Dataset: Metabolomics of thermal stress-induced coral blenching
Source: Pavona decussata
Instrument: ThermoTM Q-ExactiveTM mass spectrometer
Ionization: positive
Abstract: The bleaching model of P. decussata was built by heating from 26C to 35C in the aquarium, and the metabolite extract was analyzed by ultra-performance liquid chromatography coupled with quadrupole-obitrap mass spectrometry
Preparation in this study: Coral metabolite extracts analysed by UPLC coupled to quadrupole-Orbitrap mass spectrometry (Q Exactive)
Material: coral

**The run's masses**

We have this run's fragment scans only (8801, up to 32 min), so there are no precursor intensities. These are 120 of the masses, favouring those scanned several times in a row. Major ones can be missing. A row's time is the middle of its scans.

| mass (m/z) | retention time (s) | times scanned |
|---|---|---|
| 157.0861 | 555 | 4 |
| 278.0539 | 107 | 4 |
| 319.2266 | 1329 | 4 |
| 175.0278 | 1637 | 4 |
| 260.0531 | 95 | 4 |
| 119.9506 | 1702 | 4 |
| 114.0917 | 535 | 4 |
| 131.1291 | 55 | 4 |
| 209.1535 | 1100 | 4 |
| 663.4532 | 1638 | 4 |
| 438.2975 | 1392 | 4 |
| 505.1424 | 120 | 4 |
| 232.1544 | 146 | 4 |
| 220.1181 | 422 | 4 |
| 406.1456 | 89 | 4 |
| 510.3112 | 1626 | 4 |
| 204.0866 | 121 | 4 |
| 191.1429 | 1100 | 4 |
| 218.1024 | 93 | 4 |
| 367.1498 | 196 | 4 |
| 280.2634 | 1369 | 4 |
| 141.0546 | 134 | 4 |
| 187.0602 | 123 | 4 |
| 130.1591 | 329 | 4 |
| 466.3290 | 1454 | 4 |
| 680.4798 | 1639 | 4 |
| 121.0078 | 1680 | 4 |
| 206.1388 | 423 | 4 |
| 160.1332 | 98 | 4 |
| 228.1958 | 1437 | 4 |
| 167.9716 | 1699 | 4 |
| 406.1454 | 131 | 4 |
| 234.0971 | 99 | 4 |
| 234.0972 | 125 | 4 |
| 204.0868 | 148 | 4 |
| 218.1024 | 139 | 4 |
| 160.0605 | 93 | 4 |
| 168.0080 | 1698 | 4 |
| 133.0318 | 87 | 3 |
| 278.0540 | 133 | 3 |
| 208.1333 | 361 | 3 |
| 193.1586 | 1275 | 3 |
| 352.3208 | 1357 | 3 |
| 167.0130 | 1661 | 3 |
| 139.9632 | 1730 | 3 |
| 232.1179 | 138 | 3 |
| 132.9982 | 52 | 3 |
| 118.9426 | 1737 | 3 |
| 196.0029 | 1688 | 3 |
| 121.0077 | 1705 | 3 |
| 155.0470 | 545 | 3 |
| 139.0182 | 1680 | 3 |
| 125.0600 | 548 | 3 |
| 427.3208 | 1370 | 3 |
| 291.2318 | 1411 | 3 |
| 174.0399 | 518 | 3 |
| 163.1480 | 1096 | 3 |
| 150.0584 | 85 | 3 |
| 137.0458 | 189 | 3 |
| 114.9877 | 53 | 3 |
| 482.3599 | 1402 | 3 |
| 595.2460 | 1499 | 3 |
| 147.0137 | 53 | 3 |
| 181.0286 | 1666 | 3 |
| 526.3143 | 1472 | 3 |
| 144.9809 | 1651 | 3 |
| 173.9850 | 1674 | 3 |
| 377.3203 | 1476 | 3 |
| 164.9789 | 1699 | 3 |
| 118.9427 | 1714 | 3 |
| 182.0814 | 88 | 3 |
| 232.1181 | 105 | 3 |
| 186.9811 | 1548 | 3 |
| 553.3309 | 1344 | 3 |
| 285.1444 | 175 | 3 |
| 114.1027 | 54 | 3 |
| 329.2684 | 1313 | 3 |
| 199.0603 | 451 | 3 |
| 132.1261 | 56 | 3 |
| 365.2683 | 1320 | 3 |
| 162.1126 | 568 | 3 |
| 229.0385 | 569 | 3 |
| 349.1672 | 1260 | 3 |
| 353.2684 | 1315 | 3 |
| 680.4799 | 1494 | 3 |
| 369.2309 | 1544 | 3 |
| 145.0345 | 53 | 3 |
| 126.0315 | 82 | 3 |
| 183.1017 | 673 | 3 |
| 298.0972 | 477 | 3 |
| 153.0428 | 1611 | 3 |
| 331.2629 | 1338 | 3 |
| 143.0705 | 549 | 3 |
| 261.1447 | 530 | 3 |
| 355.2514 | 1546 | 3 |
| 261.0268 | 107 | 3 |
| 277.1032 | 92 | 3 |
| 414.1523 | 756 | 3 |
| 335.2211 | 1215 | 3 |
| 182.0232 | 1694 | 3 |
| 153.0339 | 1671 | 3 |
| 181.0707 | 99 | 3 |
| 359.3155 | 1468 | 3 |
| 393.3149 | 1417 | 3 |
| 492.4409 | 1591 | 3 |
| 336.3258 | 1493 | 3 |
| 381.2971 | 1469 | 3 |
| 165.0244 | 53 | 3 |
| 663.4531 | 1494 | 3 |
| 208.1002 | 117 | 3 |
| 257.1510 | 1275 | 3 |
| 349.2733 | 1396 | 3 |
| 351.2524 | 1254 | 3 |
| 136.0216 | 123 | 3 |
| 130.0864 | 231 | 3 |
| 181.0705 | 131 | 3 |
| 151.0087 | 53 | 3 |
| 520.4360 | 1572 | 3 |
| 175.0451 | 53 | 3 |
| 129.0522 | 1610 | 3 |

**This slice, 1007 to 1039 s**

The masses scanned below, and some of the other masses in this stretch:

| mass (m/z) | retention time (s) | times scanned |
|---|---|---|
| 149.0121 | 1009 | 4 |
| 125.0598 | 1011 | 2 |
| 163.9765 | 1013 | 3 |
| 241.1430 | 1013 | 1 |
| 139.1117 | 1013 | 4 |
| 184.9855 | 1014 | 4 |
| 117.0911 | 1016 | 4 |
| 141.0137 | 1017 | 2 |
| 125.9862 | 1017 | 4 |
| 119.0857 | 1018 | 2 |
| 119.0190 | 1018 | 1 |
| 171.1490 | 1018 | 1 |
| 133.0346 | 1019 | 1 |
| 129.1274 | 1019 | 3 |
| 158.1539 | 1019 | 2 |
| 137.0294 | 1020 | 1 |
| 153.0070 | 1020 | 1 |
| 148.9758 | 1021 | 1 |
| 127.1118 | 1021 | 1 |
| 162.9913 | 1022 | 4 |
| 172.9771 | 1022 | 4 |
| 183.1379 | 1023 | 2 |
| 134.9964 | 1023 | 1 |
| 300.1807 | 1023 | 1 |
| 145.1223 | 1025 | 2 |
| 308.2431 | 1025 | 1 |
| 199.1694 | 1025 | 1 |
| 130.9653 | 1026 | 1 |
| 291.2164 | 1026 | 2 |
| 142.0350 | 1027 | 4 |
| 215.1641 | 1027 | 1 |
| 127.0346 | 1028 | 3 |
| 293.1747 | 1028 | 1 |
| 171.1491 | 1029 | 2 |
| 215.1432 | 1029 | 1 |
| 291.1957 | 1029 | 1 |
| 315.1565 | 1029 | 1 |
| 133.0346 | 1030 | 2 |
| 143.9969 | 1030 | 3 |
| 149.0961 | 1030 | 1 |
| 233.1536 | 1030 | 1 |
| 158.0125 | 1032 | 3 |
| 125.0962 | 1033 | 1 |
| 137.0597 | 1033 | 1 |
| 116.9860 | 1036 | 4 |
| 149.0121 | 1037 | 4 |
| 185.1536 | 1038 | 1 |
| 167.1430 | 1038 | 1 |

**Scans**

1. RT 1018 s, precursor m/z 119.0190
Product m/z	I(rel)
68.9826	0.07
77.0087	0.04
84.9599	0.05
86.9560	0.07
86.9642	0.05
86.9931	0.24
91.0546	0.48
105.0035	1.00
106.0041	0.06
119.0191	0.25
Reads as magnesium adduct ion (MgC2H7O4+). Estimated probability 0.97.

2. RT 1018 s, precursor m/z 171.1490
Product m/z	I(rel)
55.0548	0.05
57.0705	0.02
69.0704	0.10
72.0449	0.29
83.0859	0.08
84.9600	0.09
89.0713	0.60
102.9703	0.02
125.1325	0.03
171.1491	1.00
[M+H]+ of C9H18N2O; best candidate, uncertain: 3-Cyclohexyl-1,1-dimethylurea, CN(C)C(=O)NC1CCCCC1. Estimated probability 0.62.
Ranked candidates for C9H18N2O [M+H]+:
- 3-Cyclohexyl-1,1-dimethylurea, CN(C)C(=O)NC1CCCCC1 0.62
- not listed 0.38
Assigned peaks:
- 171.1491 = C9H19N2O+ precursor
- 89.0713 = C3H9N2O+ (C6H10 lost)
- 83.0859 = C6H11+ (C3H8N2O lost)
- 72.0449 = C3H6NO+ (C6H13N lost)
- 69.0704 = C5H9+ (C4H10N2O lost)
- 55.0548 = C4H7+ (C5H12N2O lost)

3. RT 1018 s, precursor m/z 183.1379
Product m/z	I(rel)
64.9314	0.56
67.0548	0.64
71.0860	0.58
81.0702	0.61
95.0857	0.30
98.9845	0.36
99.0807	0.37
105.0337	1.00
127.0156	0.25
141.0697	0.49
Composition C11H19O2+; not identified further.

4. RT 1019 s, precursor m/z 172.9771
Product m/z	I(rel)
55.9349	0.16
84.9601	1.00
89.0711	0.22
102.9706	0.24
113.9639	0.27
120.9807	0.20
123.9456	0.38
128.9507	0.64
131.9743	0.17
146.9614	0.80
Likely inorganic or metal-containing ion. Estimated probability 0.80.

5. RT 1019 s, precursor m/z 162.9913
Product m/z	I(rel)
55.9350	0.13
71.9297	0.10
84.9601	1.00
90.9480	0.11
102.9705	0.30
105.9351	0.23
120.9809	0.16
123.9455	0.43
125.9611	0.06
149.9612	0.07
Likely inorganic or metal-containing ion. Estimated probability 0.80.

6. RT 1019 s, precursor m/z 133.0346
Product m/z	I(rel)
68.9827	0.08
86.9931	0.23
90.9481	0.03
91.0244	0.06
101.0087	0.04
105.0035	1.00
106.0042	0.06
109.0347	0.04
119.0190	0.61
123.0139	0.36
Reads as magnesium adduct ion (MgC3H9O4+). Estimated probability 0.97.

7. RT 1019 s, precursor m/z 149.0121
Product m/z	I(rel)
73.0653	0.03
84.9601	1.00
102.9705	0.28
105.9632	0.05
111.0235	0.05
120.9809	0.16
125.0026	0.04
Reads as calcium adduct ion (CaC3H9O4+). Estimated probability 0.72.

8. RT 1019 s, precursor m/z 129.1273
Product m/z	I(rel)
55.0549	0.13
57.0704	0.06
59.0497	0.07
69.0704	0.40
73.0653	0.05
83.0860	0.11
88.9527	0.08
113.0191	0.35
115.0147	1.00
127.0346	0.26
Ion C8H17O+, likely [M+H]+ of C8H16O; structure open. Much of the strong signal is not assigned to this ion.

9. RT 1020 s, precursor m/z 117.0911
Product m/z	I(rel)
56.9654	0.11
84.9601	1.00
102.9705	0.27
Best ion formula, uncertain: C6H13O2+. Much of the strong signal is not assigned to this ion.

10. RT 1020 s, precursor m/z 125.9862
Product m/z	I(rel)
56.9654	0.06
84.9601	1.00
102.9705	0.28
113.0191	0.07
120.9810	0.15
Reads as calcium adduct ion (CaC3H4NO2+). Estimated probability 0.65.

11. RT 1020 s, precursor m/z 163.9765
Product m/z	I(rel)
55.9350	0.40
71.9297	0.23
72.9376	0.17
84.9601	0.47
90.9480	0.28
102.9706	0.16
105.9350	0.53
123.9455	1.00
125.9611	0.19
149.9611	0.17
Likely inorganic or metal-containing ion. Estimated probability 0.80.

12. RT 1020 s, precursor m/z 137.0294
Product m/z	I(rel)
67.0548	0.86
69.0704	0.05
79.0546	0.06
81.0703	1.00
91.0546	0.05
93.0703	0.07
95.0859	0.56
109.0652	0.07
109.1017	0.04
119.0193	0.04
By mass alone: 91.0546 C7H7+.

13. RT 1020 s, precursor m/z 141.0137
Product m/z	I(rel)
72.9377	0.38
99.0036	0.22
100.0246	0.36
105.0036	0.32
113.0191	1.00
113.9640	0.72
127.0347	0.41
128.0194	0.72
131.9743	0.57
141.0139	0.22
Likely inorganic or metal-containing ion. This scan alone may not settle the call. Estimated probability 0.78.

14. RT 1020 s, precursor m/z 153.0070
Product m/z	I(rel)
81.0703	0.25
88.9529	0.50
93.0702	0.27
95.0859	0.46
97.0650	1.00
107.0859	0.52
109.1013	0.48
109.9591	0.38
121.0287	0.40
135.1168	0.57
Unknown.

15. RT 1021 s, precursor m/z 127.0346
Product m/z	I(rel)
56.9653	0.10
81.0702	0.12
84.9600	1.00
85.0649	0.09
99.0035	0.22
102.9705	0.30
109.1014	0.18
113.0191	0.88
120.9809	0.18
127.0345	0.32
Mass differences fit C2H4 to 99.0035.

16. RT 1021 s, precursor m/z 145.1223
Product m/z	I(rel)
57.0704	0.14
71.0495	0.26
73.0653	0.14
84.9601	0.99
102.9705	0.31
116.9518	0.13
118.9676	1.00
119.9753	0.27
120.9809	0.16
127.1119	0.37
Ion C8H17O2+, likely [M+H]+ of C8H16O2; structure open. Much of the strong signal is not assigned to this ion.

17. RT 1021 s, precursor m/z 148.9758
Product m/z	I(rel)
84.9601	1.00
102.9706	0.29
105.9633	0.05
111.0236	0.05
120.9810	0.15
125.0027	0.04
Mass differences fit CO to 120.9810, CH2O2 to 102.9706, CH2O2 + H2O to 84.9601.

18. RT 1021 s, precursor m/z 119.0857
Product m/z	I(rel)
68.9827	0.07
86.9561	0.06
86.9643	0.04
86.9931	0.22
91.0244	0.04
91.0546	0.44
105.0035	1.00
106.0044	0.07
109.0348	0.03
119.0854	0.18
Mass differences fit C2H4 to 91.0546. By mass alone: 91.0546 C7H7+. Commonly read as 91.0546 (benzyl or tropylium), though other structures fit.

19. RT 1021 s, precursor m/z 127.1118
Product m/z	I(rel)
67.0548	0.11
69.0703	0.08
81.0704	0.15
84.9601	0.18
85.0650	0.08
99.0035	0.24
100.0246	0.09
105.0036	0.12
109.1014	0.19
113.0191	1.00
Ion C8H15O+, likely [M+H]+ of C8H14O; structure open. Much of the strong signal is not assigned to this ion.

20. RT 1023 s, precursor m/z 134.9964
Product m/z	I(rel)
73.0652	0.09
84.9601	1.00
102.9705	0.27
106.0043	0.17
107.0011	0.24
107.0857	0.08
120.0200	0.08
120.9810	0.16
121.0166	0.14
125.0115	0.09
Likely metal adduct ion. Estimated probability 0.83.

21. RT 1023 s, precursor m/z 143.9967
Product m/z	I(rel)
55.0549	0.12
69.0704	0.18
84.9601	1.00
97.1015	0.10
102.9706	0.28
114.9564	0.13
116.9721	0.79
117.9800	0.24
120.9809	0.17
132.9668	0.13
Likely inorganic or metal-containing ion. Estimated probability 0.80.

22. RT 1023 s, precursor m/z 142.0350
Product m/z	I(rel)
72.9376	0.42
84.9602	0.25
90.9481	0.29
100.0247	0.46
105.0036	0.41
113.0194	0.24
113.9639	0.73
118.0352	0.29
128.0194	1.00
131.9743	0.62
Mass differences fit C2H2O to 100.0247.

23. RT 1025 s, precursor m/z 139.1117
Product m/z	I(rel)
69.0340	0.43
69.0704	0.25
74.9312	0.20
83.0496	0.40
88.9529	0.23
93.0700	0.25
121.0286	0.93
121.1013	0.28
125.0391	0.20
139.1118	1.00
Composition C9H15O+; not identified further. Estimated probability 1.00.
Assigned peaks:
- 139.1118 = C9H15O+ precursor
- 121.1013 = C9H13+ (H2O lost)
- 93.0700 = C7H9+ (C2H6O lost)
- 83.0496 = C5H7O+ (C4H8 lost)
- 69.0704 = C5H9+ (C4H6O lost)
- 69.0340 = C4H5O+ (C5H10 lost)

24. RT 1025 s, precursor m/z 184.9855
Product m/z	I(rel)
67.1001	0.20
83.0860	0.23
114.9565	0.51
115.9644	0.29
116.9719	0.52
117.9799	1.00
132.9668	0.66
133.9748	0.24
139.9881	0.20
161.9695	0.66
Likely inorganic or metal-containing ion. Estimated probability 0.80.

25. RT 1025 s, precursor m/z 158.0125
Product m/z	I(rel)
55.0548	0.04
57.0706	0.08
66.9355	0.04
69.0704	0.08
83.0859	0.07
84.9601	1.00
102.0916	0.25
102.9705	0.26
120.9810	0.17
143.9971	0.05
Reads as calcium adduct ion (CaC4H8NO3+). Estimated probability 0.67.

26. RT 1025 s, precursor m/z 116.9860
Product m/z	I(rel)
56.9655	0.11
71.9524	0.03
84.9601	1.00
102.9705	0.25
Likely inorganic or metal-containing ion. Estimated probability 0.80.

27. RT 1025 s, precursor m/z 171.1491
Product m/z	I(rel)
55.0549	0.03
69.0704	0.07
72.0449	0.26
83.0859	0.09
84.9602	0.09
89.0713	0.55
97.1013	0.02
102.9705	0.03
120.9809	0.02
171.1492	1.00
[M+H]+ of C9H18N2O; best candidate, uncertain: 3-Cyclohexyl-1,1-dimethylurea, CN(C)C(=O)NC1CCCCC1. Estimated probability 0.62.
Ranked candidates for C9H18N2O [M+H]+:
- 3-Cyclohexyl-1,1-dimethylurea, CN(C)C(=O)NC1CCCCC1 0.62
- not listed 0.38
Assigned peaks:
- 171.1492 = C9H19N2O+ precursor
- 89.0713 = C3H9N2O+ (C6H10 lost)
- 83.0859 = C6H11+ (C3H8N2O lost)
- 72.0449 = C3H6NO+ (C6H13N lost)
- 69.0704 = C5H9+ (C4H10N2O lost)
- 55.0549 = C4H7+ (C5H12N2O lost)

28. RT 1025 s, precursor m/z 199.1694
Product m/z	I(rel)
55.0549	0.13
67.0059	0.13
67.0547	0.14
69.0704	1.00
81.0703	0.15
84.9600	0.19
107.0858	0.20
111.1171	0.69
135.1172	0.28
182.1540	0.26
Tentatively the lipid FA 10:1 ethyl ester (C12H22O2, [M+H]+). Estimated probability 0.60.
Assigned peaks:
- 135.1172 = C10H15+
- 111.1171 = C8H15+ (C4H8O2 lost)
- 107.0858 = C8H11+
- 81.0703 = C6H9+ (C6H14O2 lost)
- 69.0704 = C5H9+ (C7H14O2 lost)
- 67.0547 = C5H7+ (C7H16O2 lost)
- 55.0549 = C4H7+ (C8H16O2 lost)

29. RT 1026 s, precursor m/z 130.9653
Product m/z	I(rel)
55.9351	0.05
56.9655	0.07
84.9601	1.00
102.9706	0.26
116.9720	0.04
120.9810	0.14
Likely inorganic or metal-containing ion. Estimated probability 0.80.

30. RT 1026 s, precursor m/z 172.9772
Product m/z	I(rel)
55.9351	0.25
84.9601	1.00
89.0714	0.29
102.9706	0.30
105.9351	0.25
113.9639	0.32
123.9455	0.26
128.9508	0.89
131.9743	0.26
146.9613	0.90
Likely inorganic or metal-containing ion. Estimated probability 0.80.

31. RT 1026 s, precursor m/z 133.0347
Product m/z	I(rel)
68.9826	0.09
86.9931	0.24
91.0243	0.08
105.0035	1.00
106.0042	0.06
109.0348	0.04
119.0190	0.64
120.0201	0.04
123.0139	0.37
Reads as magnesium adduct ion (MgC3H9O4+). Estimated probability 0.97.

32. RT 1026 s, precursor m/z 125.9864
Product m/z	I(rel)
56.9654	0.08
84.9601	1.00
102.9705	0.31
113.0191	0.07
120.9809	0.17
Reads as calcium adduct ion (CaC3H4NO2+). Estimated probability 0.65.

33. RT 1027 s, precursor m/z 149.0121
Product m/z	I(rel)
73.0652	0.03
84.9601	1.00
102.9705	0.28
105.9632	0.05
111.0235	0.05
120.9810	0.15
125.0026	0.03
Reads as calcium adduct ion (CaC3H9O4+). Estimated probability 0.72.

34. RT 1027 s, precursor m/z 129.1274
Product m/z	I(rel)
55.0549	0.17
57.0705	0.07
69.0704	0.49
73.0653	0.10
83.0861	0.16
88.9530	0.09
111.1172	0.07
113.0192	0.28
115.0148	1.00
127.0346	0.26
Ion C8H17O+, likely [M+H]+ of C8H16O; structure open. Much of the strong signal is not assigned to this ion.

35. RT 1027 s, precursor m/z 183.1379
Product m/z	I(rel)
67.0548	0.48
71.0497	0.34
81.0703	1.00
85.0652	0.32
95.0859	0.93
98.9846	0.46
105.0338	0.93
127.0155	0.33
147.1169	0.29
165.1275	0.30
Composition C11H19O2+; not identified further. Estimated probability 1.00.
Assigned peaks:
- 165.1275 = C11H17O+ (H2O lost)
- 147.1169 = C11H15+ (2 H2O lost)
- 95.0859 = C7H11+ (C4H8O2 lost)
- 85.0652 = C5H9O+ (C6H10O lost)
- 81.0703 = C6H9+ (C5H10O2 lost)
- 71.0497 = C4H7O+ (C7H12O lost)
- 67.0548 = C5H7+ (C6H12O2 lost)

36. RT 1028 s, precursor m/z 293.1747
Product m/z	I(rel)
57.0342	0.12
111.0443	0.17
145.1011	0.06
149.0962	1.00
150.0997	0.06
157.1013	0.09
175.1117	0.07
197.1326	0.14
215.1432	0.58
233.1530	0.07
Composition C17H25O4+; not identified further. Estimated probability 0.99.
Assigned peaks:
- 215.1432 = C15H19O+ (C2H6O3 lost)
- 197.1326 = C15H17+
- 175.1117 = C12H15O+ (C5H10O3 lost)
- 157.1013 = C12H13+ (C5H12O4 lost)
- 149.0962 = C10H13O+ (C7H12O3 lost)
- 145.1011 = C11H13+ (C6H12O4 lost)
- 111.0443 = C6H7O2+ (C11H18O2 lost)
- 57.0342 = C3H5O+

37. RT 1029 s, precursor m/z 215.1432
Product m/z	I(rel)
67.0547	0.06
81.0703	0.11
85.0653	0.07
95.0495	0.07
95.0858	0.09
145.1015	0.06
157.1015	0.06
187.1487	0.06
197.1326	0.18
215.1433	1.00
Composition C15H19O+; not identified further. Estimated probability 1.00.
Assigned peaks:
- 215.1433 = C15H19O+ precursor
- 197.1326 = C15H17+ (H2O lost)
- 187.1487 = C14H19+ (CO lost)
- 157.1015 = C12H13+ (C3H6O lost)
- 145.1015 = C11H13+ (C4H6O lost)
- 95.0858 = C7H11+ (C8H8O lost)
- 95.0495 = C6H7O+ (C9H12 lost)
- 85.0653 = C5H9O+ (C10H10 lost)
- 81.0703 = C6H9+ (C9H10O lost)
- 67.0547 = C5H7+ (C10H12O lost)

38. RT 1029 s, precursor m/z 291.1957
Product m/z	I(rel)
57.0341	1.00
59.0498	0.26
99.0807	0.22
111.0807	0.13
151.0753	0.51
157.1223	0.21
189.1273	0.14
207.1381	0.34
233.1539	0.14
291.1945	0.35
Composition C18H27O3+; not identified further. Estimated probability 1.00.
Assigned peaks:
- 291.1945 = C18H27O3+ precursor
- 233.1539 = C15H21O2+ (C3H6O lost)
- 207.1381 = C13H19O2+ (C5H8O lost)
- 189.1273 = C13H17O+ (C5H10O2 lost)
- 157.1223 = C9H17O2+ (C9H10O lost)
- 151.0753 = C9H11O2+ (C9H16O lost)
- 111.0807 = C7H11O+ (C11H16O2 lost)
- 99.0807 = C6H11O+ (C12H16O2 lost)
- 59.0498 = C3H7O+
- 57.0341 = C3H5O+

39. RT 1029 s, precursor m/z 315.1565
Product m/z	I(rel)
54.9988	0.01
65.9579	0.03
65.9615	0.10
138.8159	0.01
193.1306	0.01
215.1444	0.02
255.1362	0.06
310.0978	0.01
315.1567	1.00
Best ion formula, uncertain: C17H24NaO4+.

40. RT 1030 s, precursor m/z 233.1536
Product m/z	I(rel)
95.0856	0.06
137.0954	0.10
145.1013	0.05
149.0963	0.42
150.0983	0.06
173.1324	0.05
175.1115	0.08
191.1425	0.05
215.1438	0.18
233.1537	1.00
Composition C15H21O2+; not identified further. Estimated probability 1.00.
Assigned peaks:
- 233.1537 = C15H21O2+ precursor
- 215.1438 = C15H19O+ (H2O lost)
- 191.1425 = C13H19O+ (C2H2O lost)
- 175.1115 = C12H15O+ (C3H6O lost)
- 173.1324 = C13H17+ (C2H4O2 lost)
- 149.0963 = C10H13O+ (C5H8O lost)
- 145.1013 = C11H13+ (C4H8O2 lost)
- 137.0954 = C9H13O+ (C6H8O lost)
- 95.0856 = C7H11+ (C8H10O2 lost)

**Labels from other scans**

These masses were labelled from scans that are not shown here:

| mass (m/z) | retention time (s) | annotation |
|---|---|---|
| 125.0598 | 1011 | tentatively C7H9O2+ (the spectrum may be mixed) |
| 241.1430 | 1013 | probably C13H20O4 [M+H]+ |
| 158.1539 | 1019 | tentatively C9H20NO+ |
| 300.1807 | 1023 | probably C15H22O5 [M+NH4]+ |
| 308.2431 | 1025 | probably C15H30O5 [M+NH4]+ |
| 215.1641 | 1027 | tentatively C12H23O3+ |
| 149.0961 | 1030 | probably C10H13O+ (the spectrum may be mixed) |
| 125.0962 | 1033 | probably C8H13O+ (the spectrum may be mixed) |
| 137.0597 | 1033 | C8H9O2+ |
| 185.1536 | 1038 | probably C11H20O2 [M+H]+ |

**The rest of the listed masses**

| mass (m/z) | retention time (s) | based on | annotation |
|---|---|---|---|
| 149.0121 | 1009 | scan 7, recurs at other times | probably a calcium adduct ion (perhaps background, or a peak's tail) |
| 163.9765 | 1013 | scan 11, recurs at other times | probably an inorganic or metal-containing ion (perhaps background, or a peak's tail) |
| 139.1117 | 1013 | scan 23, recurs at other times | C9H15O+ (perhaps background, or a peak's tail) |
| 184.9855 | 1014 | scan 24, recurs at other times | probably an inorganic or metal-containing ion (perhaps background, or a peak's tail) |
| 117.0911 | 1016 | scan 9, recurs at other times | tentatively C6H13O2+ (the spectrum may be mixed) (perhaps background, or a peak's tail) |
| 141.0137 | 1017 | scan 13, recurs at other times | probably an inorganic or metal-containing ion (perhaps background, or a peak's tail) |
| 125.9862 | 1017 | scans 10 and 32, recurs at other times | probably a calcium adduct ion (perhaps background, or a peak's tail) |
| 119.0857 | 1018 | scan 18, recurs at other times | unknown (perhaps background, or a peak's tail) |
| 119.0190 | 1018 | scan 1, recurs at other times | probably a magnesium adduct ion (perhaps background, or a peak's tail) |
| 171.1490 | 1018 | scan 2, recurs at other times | tentatively 3-Cyclohexyl-1,1-dimethylurea, C9H18N2O [M+H]+ (perhaps background, or a peak's tail) |
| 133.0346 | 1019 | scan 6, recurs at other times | probably a magnesium adduct ion (perhaps background, or a peak's tail) |
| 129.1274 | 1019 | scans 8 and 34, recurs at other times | probably C8H16O [M+H]+ (the spectrum may be mixed) (perhaps background, or a peak's tail) |
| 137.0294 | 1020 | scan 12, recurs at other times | unknown (perhaps background, or a peak's tail) |
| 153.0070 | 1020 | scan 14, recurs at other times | unknown (perhaps background, or a peak's tail) |
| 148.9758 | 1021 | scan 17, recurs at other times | unknown (perhaps background, or a peak's tail) |
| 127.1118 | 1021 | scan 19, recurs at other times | probably C8H14O [M+H]+ (the spectrum may be mixed) (perhaps background, or a peak's tail) |
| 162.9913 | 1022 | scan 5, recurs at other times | probably an inorganic or metal-containing ion (perhaps background, or a peak's tail) |
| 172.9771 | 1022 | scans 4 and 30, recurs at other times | probably an inorganic or metal-containing ion (perhaps background, or a peak's tail) |
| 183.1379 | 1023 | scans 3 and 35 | probably C11H19O2+ |
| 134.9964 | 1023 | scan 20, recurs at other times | probably a metal adduct ion (perhaps background, or a peak's tail) |
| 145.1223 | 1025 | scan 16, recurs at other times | probably C8H16O2 [M+H]+ (the spectrum may be mixed) (perhaps background, or a peak's tail) |
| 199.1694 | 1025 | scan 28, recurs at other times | tentatively FA 10:1 ethyl ester, C12H22O2 [M+H]+ (perhaps background, or a peak's tail) |
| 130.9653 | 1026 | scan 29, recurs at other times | probably an inorganic or metal-containing ion (perhaps background, or a peak's tail) |
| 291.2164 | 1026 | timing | probably [M+H]+ of the molecule that gives 308.2431 (C15H30O5) |
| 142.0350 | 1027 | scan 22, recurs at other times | unknown (perhaps background, or a peak's tail) |
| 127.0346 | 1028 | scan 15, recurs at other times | unknown (perhaps background, or a peak's tail) |
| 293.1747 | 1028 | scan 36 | C17H25O4+ |
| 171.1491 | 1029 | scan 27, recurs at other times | tentatively 3-Cyclohexyl-1,1-dimethylurea, C9H18N2O [M+H]+ (perhaps background, or a peak's tail) |
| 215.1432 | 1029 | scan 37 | C15H19O+ |
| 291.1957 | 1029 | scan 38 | C18H27O3+ |
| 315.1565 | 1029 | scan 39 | tentatively C17H24NaO4+ |
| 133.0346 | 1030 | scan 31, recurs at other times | probably a magnesium adduct ion (perhaps background, or a peak's tail) |
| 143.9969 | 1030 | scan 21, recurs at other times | probably an inorganic or metal-containing ion (perhaps background, or a peak's tail) |
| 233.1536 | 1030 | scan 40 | C15H21O2+ |
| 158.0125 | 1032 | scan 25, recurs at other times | probably a calcium adduct ion (perhaps background, or a peak's tail) |
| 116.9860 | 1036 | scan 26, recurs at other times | probably an inorganic or metal-containing ion (perhaps background, or a peak's tail) |
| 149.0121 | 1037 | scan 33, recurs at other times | probably a calcium adduct ion (perhaps background, or a peak's tail) |
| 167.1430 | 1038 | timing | probably [M+H-H2O]+ of the molecule that gives 185.1536 (C11H20O2) |

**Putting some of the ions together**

- At 1025 s, 2 masses probably come from one molecule, C15H30O5: 308.2431 [M+NH4]+ and 291.2164 [M+H]+.
- At 1038 s, 2 masses probably come from one molecule, C11H20O2: 185.1536 [M+H]+ and 167.1430 [M+H-H2O]+.